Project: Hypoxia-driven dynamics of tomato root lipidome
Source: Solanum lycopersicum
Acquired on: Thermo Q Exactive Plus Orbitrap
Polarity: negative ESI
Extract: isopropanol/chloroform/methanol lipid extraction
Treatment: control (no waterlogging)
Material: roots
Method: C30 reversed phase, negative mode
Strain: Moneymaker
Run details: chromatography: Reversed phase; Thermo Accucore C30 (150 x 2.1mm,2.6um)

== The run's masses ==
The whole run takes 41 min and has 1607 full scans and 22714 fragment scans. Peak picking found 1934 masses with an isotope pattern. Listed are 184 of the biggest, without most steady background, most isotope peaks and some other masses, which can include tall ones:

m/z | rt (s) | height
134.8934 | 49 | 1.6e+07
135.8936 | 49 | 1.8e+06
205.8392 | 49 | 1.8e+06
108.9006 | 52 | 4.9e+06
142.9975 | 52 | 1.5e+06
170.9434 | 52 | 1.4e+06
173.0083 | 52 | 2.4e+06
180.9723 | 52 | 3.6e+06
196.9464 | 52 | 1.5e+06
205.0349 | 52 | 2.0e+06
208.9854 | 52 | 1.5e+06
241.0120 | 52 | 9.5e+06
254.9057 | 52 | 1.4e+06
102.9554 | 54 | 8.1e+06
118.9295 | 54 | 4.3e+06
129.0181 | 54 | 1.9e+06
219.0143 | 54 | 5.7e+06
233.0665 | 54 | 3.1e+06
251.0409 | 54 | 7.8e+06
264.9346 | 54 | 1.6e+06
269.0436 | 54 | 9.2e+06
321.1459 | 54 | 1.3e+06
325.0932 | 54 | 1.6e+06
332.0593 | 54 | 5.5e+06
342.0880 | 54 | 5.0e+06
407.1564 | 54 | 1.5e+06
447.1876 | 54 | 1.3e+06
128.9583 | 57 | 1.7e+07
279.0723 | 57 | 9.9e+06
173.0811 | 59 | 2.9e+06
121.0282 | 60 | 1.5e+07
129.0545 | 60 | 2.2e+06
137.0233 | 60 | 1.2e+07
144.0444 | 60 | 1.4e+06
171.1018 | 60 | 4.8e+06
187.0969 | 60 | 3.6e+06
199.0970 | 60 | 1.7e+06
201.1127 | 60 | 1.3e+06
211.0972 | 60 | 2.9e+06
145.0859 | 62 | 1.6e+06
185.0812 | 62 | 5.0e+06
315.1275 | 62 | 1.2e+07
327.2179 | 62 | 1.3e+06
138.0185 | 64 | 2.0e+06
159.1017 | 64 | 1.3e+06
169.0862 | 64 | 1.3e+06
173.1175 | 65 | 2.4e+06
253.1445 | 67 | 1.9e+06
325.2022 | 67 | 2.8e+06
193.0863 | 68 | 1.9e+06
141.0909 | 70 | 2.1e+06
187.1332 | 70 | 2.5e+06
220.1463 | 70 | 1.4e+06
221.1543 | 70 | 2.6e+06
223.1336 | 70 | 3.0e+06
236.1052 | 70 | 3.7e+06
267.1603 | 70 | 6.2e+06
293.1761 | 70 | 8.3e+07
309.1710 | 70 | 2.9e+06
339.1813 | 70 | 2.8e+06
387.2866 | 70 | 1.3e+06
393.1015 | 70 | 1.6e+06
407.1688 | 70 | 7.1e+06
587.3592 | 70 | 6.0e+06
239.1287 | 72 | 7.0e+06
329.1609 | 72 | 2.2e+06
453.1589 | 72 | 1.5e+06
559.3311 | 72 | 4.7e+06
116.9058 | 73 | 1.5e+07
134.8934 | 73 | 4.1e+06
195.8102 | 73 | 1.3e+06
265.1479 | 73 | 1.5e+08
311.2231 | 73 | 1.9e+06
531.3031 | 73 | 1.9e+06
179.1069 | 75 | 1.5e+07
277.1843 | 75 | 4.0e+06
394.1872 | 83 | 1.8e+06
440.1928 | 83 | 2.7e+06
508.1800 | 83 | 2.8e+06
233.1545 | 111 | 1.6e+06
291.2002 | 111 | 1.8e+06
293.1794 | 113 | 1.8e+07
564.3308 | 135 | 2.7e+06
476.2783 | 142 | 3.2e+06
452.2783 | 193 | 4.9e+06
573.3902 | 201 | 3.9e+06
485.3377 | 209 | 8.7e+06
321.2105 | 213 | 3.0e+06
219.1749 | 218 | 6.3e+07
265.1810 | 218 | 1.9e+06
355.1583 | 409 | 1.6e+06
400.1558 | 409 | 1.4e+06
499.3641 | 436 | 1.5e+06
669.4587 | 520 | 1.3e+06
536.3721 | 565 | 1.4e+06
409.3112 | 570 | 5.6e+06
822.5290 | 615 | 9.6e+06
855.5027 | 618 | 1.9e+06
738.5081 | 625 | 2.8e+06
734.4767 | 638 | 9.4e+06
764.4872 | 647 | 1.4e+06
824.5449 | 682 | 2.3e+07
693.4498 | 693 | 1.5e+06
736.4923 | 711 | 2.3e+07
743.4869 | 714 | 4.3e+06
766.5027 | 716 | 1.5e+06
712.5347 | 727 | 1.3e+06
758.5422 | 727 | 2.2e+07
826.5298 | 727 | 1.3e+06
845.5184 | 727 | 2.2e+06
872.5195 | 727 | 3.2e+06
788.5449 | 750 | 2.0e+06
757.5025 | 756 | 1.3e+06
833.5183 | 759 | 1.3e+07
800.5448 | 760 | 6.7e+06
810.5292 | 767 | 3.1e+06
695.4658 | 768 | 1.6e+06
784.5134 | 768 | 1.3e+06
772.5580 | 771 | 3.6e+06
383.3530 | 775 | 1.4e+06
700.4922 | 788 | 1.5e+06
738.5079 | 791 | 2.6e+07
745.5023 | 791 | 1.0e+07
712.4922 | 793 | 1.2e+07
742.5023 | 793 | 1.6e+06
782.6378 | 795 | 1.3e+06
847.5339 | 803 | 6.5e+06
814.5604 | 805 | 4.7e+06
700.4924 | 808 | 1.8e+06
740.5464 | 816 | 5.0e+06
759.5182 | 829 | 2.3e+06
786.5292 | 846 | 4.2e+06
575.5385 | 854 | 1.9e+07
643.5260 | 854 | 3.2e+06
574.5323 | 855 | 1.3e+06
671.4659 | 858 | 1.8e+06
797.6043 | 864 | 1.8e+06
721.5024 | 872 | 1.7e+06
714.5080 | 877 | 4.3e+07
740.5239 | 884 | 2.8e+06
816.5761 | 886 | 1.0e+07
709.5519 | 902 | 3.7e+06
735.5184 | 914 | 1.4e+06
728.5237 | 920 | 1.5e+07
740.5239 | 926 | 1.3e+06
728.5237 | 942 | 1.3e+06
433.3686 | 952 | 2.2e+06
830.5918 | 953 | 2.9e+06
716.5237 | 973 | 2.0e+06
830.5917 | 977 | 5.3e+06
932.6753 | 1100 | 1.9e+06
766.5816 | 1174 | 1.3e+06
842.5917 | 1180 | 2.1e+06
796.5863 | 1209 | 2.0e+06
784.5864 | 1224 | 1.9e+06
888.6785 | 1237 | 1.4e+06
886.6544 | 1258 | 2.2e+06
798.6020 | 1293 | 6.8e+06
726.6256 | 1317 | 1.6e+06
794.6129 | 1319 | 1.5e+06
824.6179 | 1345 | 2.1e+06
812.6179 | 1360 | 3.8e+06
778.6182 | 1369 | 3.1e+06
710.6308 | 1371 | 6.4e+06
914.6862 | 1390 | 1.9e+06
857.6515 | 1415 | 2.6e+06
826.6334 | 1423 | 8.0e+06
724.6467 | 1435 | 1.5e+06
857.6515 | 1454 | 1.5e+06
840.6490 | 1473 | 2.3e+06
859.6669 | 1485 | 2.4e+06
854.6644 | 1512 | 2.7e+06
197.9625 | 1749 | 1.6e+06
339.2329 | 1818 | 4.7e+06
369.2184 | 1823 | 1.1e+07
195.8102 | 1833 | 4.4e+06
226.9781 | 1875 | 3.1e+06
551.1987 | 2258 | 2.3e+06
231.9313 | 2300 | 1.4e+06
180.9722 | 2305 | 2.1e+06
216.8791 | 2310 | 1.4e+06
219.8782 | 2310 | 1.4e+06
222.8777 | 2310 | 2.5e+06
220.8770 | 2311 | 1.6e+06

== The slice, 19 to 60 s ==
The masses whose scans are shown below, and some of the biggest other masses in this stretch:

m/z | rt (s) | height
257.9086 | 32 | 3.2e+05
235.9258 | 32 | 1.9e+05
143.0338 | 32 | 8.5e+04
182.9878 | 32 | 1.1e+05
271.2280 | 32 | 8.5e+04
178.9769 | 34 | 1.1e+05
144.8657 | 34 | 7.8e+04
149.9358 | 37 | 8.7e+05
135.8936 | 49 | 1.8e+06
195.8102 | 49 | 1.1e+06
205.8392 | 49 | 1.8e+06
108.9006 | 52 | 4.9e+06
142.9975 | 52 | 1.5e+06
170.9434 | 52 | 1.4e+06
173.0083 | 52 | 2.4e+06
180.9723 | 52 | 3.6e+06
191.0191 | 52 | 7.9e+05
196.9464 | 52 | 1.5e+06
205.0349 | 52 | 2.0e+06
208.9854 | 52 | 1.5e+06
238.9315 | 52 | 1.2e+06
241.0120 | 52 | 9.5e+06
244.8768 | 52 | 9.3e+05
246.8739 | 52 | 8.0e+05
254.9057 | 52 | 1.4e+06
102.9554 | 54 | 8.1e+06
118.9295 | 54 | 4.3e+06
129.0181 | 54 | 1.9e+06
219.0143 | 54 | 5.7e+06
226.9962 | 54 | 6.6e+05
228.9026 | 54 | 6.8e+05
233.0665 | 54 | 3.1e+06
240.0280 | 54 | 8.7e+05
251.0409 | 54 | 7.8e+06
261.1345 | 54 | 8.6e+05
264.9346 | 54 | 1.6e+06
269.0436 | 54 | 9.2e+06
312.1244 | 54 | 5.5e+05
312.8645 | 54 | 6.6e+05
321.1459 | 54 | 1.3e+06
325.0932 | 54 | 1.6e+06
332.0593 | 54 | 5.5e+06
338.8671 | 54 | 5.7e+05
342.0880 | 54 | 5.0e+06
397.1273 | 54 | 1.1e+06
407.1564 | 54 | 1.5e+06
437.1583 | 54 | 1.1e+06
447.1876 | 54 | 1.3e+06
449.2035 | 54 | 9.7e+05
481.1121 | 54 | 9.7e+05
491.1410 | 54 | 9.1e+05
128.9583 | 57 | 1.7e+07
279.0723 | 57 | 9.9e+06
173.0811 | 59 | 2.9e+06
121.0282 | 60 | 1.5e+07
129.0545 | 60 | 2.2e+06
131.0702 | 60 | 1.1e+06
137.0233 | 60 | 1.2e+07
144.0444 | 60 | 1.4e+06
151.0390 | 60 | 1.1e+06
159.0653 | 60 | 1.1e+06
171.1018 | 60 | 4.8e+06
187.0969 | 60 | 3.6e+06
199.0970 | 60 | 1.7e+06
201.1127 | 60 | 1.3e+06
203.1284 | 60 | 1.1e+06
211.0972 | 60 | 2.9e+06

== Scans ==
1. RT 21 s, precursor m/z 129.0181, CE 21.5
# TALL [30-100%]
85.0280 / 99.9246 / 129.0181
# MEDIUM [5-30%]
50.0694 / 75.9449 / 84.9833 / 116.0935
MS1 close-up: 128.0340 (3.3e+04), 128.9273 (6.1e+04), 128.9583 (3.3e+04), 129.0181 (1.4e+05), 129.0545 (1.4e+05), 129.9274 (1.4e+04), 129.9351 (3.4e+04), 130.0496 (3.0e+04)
Likely inorganic or metal-containing ion. A better scan would help confirm this. Confidence 0.78. The spectrum may be mixed.

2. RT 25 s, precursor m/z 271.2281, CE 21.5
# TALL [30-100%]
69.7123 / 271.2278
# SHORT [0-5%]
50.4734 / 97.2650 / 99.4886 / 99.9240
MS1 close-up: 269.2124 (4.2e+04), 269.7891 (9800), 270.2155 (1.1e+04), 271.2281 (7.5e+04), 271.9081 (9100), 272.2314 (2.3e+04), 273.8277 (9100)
Ion formula probably C16H31O3-. A better scan would help confirm this.

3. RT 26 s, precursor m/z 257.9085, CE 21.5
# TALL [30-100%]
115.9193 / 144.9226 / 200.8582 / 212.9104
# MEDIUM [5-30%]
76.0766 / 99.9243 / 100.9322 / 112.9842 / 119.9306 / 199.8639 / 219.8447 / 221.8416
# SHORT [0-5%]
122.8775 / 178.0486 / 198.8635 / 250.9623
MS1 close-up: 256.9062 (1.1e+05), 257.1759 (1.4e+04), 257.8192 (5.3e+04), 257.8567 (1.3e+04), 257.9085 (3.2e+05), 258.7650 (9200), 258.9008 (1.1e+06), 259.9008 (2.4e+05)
Likely inorganic or metal-containing ion. Confidence 0.80.

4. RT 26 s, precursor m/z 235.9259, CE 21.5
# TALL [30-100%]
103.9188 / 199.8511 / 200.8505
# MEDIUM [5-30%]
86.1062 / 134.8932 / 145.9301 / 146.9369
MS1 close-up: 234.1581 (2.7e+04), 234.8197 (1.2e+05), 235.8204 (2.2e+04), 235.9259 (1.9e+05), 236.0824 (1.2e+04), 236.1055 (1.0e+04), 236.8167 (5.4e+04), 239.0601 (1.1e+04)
Likely inorganic or metal-containing ion. Confidence 0.80.

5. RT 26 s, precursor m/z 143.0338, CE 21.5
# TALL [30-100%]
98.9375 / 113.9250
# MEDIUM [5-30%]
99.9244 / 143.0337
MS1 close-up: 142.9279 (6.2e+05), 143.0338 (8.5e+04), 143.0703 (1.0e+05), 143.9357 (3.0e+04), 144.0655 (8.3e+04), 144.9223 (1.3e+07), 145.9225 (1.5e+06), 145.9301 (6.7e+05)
Likely inorganic or metal-containing ion. Confidence 0.80. The spectrum may be mixed.

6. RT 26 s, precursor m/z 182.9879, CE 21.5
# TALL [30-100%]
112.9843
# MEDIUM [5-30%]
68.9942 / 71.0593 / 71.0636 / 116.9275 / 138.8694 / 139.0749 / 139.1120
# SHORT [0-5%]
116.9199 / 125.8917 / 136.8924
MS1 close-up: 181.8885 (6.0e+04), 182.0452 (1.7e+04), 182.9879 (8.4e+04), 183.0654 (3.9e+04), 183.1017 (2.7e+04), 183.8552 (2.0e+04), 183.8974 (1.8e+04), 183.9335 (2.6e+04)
Likely inorganic or metal-containing ion. Confidence 0.80.

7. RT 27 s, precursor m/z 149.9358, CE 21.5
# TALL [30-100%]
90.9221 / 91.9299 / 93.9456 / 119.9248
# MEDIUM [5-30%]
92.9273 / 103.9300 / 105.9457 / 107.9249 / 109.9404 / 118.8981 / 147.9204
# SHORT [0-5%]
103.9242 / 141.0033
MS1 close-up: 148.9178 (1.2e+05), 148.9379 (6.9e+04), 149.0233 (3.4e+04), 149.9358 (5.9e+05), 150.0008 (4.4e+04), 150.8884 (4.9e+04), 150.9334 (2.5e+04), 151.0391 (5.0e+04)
Likely inorganic or metal-containing ion. Confidence 0.80.

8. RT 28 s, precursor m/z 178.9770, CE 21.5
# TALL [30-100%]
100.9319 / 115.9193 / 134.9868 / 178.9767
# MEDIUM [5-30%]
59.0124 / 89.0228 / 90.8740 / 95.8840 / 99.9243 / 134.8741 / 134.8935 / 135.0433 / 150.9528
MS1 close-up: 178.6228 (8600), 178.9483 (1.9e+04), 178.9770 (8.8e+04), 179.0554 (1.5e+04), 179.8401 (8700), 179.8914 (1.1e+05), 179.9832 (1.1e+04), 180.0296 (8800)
Likely inorganic or metal-containing ion. Confidence 0.80.

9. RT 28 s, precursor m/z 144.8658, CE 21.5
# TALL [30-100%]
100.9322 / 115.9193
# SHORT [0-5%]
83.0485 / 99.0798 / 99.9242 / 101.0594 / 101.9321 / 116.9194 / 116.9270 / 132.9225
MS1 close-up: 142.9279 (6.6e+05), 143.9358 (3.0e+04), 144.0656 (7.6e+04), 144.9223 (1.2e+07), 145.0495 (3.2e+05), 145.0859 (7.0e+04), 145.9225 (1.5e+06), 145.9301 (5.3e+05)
Likely inorganic or metal-containing ion. Confidence 0.80. The spectrum may be mixed.

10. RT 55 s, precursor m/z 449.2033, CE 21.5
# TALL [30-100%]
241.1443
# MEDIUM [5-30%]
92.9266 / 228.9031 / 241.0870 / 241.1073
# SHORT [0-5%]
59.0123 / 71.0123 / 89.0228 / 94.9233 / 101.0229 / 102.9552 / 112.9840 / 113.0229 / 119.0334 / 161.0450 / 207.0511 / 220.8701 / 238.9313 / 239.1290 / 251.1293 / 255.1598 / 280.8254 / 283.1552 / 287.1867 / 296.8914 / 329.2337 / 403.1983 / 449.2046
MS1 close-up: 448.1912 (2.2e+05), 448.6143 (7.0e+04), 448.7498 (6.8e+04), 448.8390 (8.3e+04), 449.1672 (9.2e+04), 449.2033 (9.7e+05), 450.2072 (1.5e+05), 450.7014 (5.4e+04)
Ion formula probably C20H33O11-. Confidence 0.82.
Peak formulas, by exact mass:
  m/z 449.2046 C20H33O11- precursor
  m/z 241.1443 C13H21O4-
  m/z 241.1073 C12H17O5-
  m/z 241.0870 C15H13O3-

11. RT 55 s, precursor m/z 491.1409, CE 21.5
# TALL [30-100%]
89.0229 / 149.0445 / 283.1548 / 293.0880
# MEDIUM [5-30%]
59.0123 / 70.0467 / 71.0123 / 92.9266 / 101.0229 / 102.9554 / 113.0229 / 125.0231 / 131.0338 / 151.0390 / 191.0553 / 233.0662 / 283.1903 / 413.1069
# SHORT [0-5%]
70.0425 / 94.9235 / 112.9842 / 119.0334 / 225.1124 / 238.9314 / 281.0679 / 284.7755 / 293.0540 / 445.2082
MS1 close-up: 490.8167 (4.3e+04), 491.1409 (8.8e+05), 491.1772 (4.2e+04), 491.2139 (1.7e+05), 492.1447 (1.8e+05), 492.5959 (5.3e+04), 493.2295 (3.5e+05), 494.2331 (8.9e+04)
[M+HCOO]- of Gaultherin (C19H26O12); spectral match. COC(=O)c1ccccc1OC1OC(COC2OCC(O)C(O)C2O)C(O)C(O)C1O Stereochemistry is not determined. Compound class: Organic oxygen compounds / Organooxygen compounds.
Peak formulas, by exact mass:
  m/z 293.0880 C11H17O9-
  m/z 233.0662 C9H13O7-
  m/z 191.0553 C7H11O6-
  m/z 151.0390 C8H7O3-
  m/z 149.0445 C5H9O5-

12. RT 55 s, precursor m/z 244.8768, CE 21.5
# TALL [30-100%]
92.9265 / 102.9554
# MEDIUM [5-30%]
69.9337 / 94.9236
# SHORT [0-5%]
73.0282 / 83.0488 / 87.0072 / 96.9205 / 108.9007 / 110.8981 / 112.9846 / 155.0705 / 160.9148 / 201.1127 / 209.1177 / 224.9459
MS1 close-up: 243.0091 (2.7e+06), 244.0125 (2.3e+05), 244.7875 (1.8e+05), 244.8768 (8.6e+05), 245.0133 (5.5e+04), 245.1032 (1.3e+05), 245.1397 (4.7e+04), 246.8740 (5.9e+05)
Likely inorganic or metal-containing ion. Confidence 0.80.

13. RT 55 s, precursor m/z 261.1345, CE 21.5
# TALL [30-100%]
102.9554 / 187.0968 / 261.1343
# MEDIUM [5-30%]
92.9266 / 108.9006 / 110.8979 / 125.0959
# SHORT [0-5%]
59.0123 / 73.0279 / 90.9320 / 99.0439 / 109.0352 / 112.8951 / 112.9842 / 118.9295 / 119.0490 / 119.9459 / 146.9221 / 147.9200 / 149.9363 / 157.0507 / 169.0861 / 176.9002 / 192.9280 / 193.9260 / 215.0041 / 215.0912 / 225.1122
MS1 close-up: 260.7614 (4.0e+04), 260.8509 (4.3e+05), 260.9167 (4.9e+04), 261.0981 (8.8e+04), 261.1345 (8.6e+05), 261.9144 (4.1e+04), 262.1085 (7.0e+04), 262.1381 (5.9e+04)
Ion formula C12H21O6-; adduct and structure open. A better scan would help confirm this.

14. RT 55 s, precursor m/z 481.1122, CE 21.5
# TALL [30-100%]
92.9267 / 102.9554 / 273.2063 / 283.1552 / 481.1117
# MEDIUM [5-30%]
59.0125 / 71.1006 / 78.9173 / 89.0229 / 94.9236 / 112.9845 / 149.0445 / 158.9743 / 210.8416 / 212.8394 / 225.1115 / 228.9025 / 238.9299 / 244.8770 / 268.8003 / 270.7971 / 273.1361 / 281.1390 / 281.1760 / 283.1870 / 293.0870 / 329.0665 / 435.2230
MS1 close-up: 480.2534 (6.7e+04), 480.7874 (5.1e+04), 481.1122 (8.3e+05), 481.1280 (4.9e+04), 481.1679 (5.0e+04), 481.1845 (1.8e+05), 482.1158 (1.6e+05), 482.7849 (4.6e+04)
Comes out with scan 11, and together they fit one molecule, C19H26O12, as [M+HCOO]- there and [M+Cl]- here. That would make the ion C19H26ClO12-.

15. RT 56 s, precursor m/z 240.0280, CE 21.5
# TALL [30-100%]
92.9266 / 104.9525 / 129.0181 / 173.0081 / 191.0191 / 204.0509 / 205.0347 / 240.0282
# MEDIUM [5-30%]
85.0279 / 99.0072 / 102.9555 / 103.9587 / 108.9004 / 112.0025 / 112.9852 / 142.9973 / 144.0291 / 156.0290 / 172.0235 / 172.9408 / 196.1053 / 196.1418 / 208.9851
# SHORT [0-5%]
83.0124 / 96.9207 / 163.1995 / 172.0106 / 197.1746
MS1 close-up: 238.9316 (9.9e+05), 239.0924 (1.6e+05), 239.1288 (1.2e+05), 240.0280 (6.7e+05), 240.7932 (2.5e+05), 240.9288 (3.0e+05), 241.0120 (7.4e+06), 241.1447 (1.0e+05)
Neutral losses: CH5N to 208.9851, HCl to 204.0509.

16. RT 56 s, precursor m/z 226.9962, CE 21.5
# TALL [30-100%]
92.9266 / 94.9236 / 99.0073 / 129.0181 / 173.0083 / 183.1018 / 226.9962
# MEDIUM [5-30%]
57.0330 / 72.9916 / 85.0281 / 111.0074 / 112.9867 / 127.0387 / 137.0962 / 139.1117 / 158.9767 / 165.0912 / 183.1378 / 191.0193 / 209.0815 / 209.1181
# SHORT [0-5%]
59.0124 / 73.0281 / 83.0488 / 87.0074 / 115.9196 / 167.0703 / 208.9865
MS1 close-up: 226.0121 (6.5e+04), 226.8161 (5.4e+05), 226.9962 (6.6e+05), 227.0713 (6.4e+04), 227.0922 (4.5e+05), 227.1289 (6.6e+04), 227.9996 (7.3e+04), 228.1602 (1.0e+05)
Ion formula C6H8ClO7-; adduct and structure open. This ion alone may not settle the call. The spectrum may be mixed.

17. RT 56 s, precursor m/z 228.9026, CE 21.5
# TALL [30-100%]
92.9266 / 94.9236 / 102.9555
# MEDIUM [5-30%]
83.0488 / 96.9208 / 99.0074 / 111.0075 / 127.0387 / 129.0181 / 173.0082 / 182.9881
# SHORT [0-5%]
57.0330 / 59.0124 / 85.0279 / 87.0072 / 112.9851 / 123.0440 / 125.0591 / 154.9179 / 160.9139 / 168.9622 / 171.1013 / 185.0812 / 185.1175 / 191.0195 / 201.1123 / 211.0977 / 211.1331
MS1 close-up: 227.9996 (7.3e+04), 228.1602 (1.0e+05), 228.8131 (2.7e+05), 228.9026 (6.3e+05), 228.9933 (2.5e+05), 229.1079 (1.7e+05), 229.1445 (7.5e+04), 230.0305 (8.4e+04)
Likely inorganic or metal-containing ion. Confidence 0.80. The spectrum may be mixed.

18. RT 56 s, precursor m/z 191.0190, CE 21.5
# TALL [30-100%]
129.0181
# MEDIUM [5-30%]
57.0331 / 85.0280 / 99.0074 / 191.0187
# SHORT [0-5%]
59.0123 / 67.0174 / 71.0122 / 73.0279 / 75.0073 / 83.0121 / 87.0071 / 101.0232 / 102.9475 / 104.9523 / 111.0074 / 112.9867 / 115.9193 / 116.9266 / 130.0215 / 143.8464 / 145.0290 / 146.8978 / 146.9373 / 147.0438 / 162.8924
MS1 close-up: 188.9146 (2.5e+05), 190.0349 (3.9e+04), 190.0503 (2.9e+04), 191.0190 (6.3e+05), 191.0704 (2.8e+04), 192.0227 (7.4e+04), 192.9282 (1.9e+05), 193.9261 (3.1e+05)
Elutes with scan 16, and together they fit one molecule, C6H8O7, as [M+Cl]- there and [M-H]- here. The ion is then C6H7O7-.

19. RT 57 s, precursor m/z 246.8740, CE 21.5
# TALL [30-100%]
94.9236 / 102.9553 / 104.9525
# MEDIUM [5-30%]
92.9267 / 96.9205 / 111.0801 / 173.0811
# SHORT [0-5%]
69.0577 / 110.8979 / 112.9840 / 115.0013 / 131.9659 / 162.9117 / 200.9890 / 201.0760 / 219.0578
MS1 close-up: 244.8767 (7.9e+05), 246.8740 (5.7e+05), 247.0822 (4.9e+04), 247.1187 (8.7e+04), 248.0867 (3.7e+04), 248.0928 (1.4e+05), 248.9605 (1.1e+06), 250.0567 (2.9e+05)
Likely inorganic or metal-containing ion. Confidence 0.80.

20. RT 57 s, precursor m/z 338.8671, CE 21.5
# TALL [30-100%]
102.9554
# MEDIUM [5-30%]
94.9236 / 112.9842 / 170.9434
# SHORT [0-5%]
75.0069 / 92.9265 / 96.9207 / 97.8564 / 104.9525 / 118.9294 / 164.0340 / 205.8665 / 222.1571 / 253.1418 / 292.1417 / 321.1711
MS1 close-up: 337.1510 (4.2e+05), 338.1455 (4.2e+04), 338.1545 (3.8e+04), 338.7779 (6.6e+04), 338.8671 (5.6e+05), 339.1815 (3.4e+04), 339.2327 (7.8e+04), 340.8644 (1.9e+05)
Likely inorganic or metal-containing ion. Confidence 0.80.

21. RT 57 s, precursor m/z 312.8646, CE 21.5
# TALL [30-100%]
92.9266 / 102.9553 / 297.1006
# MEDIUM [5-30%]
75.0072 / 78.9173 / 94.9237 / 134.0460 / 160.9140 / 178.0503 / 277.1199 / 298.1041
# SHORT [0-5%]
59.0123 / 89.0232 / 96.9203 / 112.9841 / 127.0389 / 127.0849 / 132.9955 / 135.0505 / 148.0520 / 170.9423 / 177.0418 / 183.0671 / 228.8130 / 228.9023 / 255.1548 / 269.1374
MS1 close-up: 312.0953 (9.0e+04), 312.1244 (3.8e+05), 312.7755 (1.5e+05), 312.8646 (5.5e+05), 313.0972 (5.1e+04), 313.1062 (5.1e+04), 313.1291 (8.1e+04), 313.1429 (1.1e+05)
Likely inorganic or metal-containing ion. Confidence 0.80. The spectrum may be mixed.

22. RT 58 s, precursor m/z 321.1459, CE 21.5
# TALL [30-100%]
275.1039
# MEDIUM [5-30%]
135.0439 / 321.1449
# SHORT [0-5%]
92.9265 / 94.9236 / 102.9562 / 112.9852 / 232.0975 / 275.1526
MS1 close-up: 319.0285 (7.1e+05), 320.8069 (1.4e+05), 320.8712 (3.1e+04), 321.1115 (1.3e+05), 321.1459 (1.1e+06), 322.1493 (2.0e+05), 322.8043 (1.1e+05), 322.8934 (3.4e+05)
Ion formula probably C16H21N2O5-. Confidence 0.83.
Peak formulas, by exact mass:
  m/z 321.1449 C16H21N2O5- precursor
  m/z 275.1039 C14H15N2O4- loss of C2H6O
  m/z 232.0975 C13H14NO3- loss of C3H7NO2

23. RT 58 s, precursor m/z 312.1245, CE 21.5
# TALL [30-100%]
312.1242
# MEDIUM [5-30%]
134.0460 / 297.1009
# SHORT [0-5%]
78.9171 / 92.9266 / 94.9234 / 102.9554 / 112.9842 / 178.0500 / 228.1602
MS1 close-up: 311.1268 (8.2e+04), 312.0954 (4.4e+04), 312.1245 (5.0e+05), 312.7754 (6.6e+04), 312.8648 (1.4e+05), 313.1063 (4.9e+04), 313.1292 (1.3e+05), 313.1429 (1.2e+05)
Likely feruloyltyramine, COc1cc(C=CC(=O)NCCc2ccc(O)cc2)ccc1O or a close isomer (C18H19NO4, [M-H]-). Confidence 0.83.
Candidates for C18H19NO4 [M-H]-, with the chance of each:
  0.49 feruloyltyramine, COc1cc(C=CC(=O)NCCc2ccc(O)cc2)ccc1O
  0.05 COc1ccc(C=CC(=O)NCCc2ccc(O)cc2)cc1O
  0.04 N-Caffeoyl O-methyltyramine, COc1ccc(CCNC(=O)C=Cc2ccc(O)c(O)c2)cc1
  0.42 something else
Peak formulas, by exact mass:
  m/z 312.1242 C18H18NO4- precursor
  m/z 297.1009 C17H15NO4-•
  m/z 178.0500 C9H8NO3-
  m/z 134.0460 C4H8NO4-

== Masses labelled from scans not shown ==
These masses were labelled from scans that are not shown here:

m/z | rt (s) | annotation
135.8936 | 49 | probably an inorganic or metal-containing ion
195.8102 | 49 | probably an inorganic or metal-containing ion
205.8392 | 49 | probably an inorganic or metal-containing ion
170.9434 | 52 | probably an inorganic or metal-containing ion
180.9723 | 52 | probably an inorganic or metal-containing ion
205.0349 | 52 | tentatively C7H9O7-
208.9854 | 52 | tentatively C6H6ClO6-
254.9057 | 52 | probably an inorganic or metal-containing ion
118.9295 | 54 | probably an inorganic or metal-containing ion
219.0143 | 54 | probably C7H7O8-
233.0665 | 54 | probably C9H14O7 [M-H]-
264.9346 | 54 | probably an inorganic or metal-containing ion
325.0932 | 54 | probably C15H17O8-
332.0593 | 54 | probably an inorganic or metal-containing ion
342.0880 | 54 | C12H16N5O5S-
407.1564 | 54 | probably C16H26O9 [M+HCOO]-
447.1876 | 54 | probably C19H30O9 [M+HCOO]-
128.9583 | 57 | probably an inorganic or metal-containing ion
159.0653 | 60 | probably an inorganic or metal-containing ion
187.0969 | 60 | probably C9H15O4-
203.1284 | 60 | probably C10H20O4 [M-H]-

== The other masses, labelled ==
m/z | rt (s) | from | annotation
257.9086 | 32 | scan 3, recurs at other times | probably an inorganic or metal-containing ion (perhaps background, or a peak's tail)
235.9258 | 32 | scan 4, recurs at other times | probably an inorganic or metal-containing ion (perhaps background, or a peak's tail)
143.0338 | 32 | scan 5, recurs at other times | probably an inorganic or metal-containing ion (perhaps background, or a peak's tail)
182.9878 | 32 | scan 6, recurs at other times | probably an inorganic or metal-containing ion (perhaps background, or a peak's tail)
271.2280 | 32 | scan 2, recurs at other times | tentatively C16H31O3- (perhaps background, or a peak's tail)
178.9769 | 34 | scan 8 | probably an inorganic or metal-containing ion
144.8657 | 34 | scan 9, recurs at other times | probably an inorganic or metal-containing ion (perhaps background, or a peak's tail)
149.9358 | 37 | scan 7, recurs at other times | probably an inorganic or metal-containing ion (perhaps background, or a peak's tail)
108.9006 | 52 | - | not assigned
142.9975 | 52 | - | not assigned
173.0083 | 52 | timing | probably [M-H-H2O]- of the molecule that gives 191.0191 (tentatively C6H8O7)
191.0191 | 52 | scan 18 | tentatively C6H7O7-, which with 226.9962 and 173.0083 fits [M-H]- of C6H8O7
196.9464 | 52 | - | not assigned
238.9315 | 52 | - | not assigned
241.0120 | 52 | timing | probably [M+Cl]- of the molecule that gives 205.0349 (tentatively C7H10O7)
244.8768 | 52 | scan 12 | probably an inorganic or metal-containing ion
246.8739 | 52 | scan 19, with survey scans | probably an isotope peak of 244.8768
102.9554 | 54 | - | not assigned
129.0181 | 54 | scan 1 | probably an inorganic or metal-containing ion
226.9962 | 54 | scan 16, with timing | probably [M+Cl]- of the molecule that gives 191.0191 (tentatively C6H8O7)
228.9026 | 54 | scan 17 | probably an inorganic or metal-containing ion
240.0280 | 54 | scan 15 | not assigned
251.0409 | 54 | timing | probably [M+HCOO]- of the molecule that gives 205.0349 (tentatively C7H10O7)
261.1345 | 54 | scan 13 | probably C12H21O6-
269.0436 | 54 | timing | probably [M+Cl]- of the molecule that gives 233.0665 (C9H14O7)
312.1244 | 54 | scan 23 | likely feruloyltyramine or an isomer, C18H19NO4 [M-H]-
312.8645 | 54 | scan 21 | probably an inorganic or metal-containing ion
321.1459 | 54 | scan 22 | tentatively C16H21N2O5-
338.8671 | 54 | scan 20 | probably an inorganic or metal-containing ion
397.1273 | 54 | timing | probably [M+Cl]- of the molecule that gives 407.1564 (C16H26O9)
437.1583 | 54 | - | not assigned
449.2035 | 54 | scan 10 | tentatively C20H33O11-
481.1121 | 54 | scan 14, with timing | probably [M+Cl]- of the molecule that gives 491.1410 (putatively Gaultherin or an isomer)
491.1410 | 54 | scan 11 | putatively Gaultherin or an isomer, C19H26O12 [M+HCOO]-
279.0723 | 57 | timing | probably [M+HCOO]- of the molecule that gives 233.0665 (C9H14O7)
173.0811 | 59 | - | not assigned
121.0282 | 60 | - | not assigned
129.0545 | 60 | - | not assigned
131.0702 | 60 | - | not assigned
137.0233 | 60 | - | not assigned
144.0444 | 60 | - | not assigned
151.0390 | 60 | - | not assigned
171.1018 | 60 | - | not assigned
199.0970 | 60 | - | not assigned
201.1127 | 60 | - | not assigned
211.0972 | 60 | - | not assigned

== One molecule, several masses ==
- At 52 s, 3 masses probably come from one molecule, C6H8O7: 191.0191 [M-H]-, 226.9962 [M+Cl]- and 173.0083 [M-H-H2O]-.
- At 52 s, 3 masses probably come from one molecule, C7H10O7: 205.0349 [M-H]-, 251.0409 [M+HCOO]- and 241.0120 [M+Cl]-.
- At 54 s, 2 masses probably come from one molecule, putatively Gaultherin or an isomer (C19H26O12): 491.1410 [M+HCOO]- and 481.1121 [M+Cl]-.
- At 54 s, 3 masses probably come from one molecule, C9H14O7: 233.0665 [M-H]-, 279.0723 [M+HCOO]- and 269.0436 [M+Cl]-.
- At 54 s, 2 masses probably come from one molecule, C16H26O9: 407.1564 [M+HCOO]- and 397.1273 [M+Cl]-.